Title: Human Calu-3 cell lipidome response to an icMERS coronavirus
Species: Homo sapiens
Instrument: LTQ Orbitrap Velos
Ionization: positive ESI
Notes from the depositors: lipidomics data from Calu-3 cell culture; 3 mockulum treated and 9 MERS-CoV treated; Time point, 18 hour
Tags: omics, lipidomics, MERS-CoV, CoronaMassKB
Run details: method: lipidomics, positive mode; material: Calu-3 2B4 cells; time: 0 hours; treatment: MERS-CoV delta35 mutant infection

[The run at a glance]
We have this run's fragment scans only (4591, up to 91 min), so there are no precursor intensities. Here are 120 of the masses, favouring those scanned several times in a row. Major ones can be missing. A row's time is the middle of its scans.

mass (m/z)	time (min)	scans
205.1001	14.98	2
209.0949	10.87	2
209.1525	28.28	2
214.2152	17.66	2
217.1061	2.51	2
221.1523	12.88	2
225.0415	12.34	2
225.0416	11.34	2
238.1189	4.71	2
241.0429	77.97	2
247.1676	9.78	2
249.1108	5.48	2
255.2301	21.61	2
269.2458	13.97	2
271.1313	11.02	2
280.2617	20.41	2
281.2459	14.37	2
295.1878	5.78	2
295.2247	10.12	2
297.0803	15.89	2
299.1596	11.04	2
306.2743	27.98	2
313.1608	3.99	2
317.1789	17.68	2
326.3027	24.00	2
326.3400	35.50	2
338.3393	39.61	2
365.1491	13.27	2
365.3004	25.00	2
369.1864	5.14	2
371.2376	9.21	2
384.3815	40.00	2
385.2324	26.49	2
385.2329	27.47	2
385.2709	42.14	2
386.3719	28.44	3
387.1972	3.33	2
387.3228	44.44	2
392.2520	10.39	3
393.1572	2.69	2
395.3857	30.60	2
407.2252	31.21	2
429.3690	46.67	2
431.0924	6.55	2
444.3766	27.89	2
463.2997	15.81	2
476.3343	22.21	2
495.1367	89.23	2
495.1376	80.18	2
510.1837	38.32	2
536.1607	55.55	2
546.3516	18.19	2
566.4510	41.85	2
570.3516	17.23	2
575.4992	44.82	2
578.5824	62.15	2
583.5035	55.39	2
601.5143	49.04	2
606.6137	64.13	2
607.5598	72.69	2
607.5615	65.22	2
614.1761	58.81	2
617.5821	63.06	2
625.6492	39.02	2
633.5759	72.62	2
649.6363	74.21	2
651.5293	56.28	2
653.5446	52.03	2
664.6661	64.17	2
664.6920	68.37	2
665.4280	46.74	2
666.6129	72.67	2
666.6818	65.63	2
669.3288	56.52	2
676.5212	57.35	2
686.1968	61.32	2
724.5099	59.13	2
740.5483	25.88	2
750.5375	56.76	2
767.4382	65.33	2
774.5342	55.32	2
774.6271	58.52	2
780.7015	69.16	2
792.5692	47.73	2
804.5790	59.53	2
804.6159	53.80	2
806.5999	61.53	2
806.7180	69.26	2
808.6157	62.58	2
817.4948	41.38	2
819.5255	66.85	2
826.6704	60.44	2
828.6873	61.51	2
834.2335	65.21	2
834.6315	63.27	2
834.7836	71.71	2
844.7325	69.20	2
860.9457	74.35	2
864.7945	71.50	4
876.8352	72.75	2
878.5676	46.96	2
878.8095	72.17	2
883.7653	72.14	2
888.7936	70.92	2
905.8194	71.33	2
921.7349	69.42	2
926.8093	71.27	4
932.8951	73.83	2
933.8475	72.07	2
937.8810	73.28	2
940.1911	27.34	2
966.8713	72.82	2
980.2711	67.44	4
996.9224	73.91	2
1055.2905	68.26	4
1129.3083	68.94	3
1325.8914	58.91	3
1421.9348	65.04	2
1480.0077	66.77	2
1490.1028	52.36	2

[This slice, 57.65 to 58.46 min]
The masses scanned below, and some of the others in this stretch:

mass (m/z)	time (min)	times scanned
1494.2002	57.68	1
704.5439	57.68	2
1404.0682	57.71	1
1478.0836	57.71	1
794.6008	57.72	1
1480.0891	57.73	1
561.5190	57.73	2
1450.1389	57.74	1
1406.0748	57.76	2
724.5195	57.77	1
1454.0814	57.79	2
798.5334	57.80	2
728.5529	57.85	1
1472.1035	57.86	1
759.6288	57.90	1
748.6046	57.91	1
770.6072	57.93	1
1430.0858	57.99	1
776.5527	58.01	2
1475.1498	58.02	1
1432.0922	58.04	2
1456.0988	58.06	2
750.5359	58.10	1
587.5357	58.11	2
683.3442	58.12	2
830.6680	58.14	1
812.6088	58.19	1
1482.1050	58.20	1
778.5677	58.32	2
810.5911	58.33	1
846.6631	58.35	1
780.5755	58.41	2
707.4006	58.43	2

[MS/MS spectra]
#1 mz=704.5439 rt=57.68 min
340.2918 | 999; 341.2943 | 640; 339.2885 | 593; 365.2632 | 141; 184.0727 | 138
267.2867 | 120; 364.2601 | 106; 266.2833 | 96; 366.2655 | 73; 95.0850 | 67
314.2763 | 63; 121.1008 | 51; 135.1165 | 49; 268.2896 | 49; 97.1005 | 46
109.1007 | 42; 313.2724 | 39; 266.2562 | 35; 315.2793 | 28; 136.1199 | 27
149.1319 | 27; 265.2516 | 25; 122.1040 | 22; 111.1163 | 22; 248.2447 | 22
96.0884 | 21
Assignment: Tentative composition C39H77NO7P+. What was isolated is the M+2 isotope of that ion.

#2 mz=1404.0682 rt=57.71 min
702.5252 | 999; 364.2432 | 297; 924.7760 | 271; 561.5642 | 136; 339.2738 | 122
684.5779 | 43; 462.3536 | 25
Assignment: Tentative composition C78H153N2O14P2+. Another ion of the same compound would help confirm this. Much of the strong signal is not assigned to this ion.

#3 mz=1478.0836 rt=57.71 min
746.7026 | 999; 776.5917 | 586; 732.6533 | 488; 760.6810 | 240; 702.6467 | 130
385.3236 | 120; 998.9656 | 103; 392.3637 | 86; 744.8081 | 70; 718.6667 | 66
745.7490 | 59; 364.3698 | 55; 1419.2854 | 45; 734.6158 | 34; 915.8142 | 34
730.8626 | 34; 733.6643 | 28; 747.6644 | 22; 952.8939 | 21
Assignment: Tentative composition C82H156N2NaO14P2+. Another ion of the same compound would help confirm this. Much of the strong signal is not assigned to this ion.

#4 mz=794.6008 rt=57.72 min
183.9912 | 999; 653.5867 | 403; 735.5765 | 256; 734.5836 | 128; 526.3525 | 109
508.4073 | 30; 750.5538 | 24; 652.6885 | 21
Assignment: Tentative composition C46H85NO7P+.
Peak assignments: m/z 734.5836 C44H81NO5P+ (C2H4O2 lost); m/z 653.5867 C44H77O3+; m/z 183.9912 C7H5O4P+•

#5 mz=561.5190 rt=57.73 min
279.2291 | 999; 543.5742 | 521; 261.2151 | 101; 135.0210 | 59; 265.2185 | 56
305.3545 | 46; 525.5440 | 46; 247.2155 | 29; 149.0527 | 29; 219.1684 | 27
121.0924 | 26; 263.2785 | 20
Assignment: Tentative composition C37H69O3+. A better scan would help confirm this.

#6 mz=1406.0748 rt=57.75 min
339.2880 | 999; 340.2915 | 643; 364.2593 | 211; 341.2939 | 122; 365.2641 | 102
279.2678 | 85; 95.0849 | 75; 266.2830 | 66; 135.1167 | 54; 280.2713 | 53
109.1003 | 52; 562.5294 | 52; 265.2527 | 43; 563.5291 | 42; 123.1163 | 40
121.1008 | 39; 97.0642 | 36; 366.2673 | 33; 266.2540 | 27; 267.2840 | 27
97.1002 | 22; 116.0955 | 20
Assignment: Small ions: 135.1167 C10H15+, 109.1003 C8H13+, 95.0849 C7H11+.

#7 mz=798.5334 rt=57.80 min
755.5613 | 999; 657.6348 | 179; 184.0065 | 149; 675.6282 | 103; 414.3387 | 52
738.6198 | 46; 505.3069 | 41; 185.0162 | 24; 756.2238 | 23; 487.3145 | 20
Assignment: Composition C45H78NNaO7P+; not identified further. A better scan would help confirm this.

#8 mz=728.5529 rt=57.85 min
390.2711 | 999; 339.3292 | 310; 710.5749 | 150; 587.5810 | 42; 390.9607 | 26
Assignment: Tentative composition C41H79NO7P+. A better scan would help confirm this.

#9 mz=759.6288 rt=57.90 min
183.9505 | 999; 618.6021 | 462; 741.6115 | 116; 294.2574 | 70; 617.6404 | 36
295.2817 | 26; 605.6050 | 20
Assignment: Tentative composition C43H88N2O6P+. A better scan would help confirm this. Much of the strong signal is not assigned to this ion.

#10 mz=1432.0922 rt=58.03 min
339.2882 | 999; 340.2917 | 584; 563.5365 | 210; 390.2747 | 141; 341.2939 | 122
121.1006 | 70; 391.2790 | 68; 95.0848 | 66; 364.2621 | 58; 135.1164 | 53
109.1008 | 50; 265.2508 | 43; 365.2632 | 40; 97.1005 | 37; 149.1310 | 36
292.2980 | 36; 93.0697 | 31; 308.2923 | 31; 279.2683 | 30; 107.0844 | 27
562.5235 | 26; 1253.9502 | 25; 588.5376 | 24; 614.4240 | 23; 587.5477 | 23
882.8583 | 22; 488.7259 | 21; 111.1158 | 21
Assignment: Small ions: 135.1164 C10H15+, 121.1006 C9H13+, 95.0848 C7H11+.

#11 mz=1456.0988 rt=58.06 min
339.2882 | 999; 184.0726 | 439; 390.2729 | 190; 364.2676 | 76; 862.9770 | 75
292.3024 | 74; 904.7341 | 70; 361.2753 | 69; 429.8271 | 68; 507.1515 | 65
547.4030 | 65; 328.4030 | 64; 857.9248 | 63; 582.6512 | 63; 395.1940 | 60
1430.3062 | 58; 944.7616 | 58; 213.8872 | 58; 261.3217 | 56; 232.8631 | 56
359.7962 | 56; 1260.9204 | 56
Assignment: Probably PE O-36:3, C41H78NO7P, as [2M+H]+. Another ion of the same compound would help confirm this.
Peak assignments: m/z 944.7616 C54H107NO9P+; m/z 364.2676 C18H38NO6+; m/z 339.2882 C21H39O3+; m/z 184.0726 C5H15NO4P+

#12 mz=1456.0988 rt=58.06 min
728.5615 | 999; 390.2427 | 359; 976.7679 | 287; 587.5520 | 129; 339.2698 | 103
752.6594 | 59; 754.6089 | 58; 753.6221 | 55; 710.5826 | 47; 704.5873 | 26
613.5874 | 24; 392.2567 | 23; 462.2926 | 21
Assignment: Tentative composition C82H157N2O14P2+. Another ion of the same compound would help confirm this. Much of the strong signal is not assigned to this ion.

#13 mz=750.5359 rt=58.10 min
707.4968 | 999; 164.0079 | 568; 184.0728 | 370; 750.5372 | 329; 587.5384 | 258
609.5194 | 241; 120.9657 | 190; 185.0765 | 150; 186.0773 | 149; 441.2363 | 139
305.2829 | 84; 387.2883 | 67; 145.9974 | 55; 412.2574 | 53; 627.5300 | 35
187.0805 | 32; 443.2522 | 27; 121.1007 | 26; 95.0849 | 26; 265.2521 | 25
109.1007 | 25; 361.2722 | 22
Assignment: Composition C41H78NNaO7P+; not identified further. Class: Glycerophospholipids. A better scan would help confirm this.
Peak assignments: m/z 750.5372 C41H78NNaO7P+ precursor; m/z 707.4968 C39H73NaO7P+ (C2H5N lost); m/z 609.5194 C39H70NaO3+; m/z 587.5384 C39H71O3+; m/z 441.2363 C21H39NaO6P+; m/z 412.2574 C20H40NNaO4P+; m/z 387.2883 C25H39O3+; m/z 305.2829 C21H37O+; m/z 164.0079 C2H8NNaO4P+; m/z 145.9974 C2H6NNaO3P+

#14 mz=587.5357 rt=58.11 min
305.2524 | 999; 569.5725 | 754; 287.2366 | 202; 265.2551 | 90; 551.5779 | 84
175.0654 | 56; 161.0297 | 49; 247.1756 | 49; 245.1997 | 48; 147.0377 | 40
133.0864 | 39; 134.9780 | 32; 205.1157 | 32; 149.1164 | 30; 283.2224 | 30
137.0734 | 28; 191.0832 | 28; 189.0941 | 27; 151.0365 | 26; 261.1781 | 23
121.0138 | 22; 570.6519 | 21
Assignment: Tentative composition C39H71O3+. A better scan would help confirm this. Much of the strong signal is not assigned to this ion.

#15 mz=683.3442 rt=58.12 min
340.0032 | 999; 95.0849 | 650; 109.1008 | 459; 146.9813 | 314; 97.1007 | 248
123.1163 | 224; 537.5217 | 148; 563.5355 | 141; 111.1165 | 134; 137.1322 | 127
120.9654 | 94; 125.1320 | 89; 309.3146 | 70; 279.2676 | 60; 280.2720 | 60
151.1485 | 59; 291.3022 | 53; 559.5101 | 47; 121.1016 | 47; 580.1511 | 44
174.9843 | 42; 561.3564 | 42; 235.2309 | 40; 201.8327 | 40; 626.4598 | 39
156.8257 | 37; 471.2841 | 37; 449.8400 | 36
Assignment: Small ions: 137.1322 C10H17+, 125.1320 C9H17+, 123.1163 C9H15+, 111.1165 C8H15+, 109.1008 C8H13+, 97.1007 C7H13+, 95.0849 C7H11+.

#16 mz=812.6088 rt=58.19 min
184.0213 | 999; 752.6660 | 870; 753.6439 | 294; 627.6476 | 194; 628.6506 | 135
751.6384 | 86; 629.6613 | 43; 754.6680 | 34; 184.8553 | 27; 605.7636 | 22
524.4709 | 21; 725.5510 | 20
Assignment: Tentative composition C46H87NO8P+.

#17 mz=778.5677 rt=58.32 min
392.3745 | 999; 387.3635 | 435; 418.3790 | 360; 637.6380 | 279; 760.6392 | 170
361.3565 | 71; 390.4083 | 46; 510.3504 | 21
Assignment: Composition C45H81NO7P+; not identified further. A better scan would help confirm this. Much of the strong signal is not assigned to this ion.

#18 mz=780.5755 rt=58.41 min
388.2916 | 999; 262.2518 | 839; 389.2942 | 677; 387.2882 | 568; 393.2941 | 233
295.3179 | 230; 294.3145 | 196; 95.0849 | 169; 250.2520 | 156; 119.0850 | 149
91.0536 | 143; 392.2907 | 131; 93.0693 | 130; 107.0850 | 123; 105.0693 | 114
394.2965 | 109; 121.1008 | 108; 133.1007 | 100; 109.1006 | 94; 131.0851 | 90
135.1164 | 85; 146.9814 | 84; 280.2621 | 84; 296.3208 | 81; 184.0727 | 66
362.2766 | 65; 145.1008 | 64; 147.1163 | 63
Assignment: Tentative composition C45H81NO7P+. What was isolated is the M+2 isotope of that ion.

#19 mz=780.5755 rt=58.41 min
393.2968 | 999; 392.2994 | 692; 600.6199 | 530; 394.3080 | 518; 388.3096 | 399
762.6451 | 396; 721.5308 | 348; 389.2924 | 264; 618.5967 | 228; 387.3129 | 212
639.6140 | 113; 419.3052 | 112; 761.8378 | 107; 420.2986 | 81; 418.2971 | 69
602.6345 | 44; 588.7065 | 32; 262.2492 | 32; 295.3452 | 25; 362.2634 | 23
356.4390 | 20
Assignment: Tentative composition C45H81NO7P+. What was isolated is the M+2 isotope of that ion.

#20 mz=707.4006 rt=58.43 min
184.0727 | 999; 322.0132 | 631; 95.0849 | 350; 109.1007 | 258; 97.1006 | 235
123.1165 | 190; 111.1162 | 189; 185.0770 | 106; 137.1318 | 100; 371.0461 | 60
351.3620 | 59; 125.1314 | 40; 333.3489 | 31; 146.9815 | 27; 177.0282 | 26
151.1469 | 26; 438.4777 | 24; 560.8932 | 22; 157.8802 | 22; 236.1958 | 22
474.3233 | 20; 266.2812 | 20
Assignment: Small ions: 137.1318 C10H17+, 123.1165 C9H15+, 111.1162 C8H15+, 109.1007 C8H13+, 97.1006 C7H13+, 95.0849 C7H11+.

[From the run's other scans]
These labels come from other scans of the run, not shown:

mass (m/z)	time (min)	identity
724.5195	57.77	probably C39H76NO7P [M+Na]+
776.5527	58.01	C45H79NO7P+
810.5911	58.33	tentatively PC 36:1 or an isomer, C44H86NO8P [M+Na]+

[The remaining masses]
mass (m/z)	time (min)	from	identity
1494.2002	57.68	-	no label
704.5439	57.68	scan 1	perhaps an isotope peak of C39H77NO7P+
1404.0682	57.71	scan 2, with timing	probably [2M+H]+ of the molecule that gives 724.5195 (C39H76NO7P)
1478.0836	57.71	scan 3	tentatively C82H156N2NaO14P2+ (the spectrum may be mixed)
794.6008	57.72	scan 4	tentatively C46H85NO7P+
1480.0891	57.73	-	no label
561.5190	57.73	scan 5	tentatively C37H69O3+
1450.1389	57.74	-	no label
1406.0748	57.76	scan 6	no label
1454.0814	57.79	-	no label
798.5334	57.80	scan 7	probably C45H78NNaO7P+
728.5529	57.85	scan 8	tentatively C41H79NO7P+
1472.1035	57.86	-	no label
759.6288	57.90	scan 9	tentatively C43H88N2O6P+ (the spectrum may be mixed)
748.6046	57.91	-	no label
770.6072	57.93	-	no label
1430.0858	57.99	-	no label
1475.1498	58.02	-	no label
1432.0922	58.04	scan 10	no label
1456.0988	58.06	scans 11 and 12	likely PE O-36:3, C41H78NO7P [2M+H]+
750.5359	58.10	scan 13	probably C41H78NNaO7P+
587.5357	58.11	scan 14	tentatively C39H71O3+ (the spectrum may be mixed)
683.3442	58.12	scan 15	no label
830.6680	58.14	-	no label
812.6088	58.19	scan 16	tentatively C46H87NO8P+
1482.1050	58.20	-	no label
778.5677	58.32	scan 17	probably C45H81NO7P+ (the spectrum may be mixed)
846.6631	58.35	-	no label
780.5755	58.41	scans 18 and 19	perhaps an isotope peak of C45H81NO7P+
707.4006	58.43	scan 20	no label

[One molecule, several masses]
- At 57.77 min, 2 masses probably come from one molecule, C39H76NO7P: 724.5195 [M+Na]+ and 1404.0682 [2M+H]+.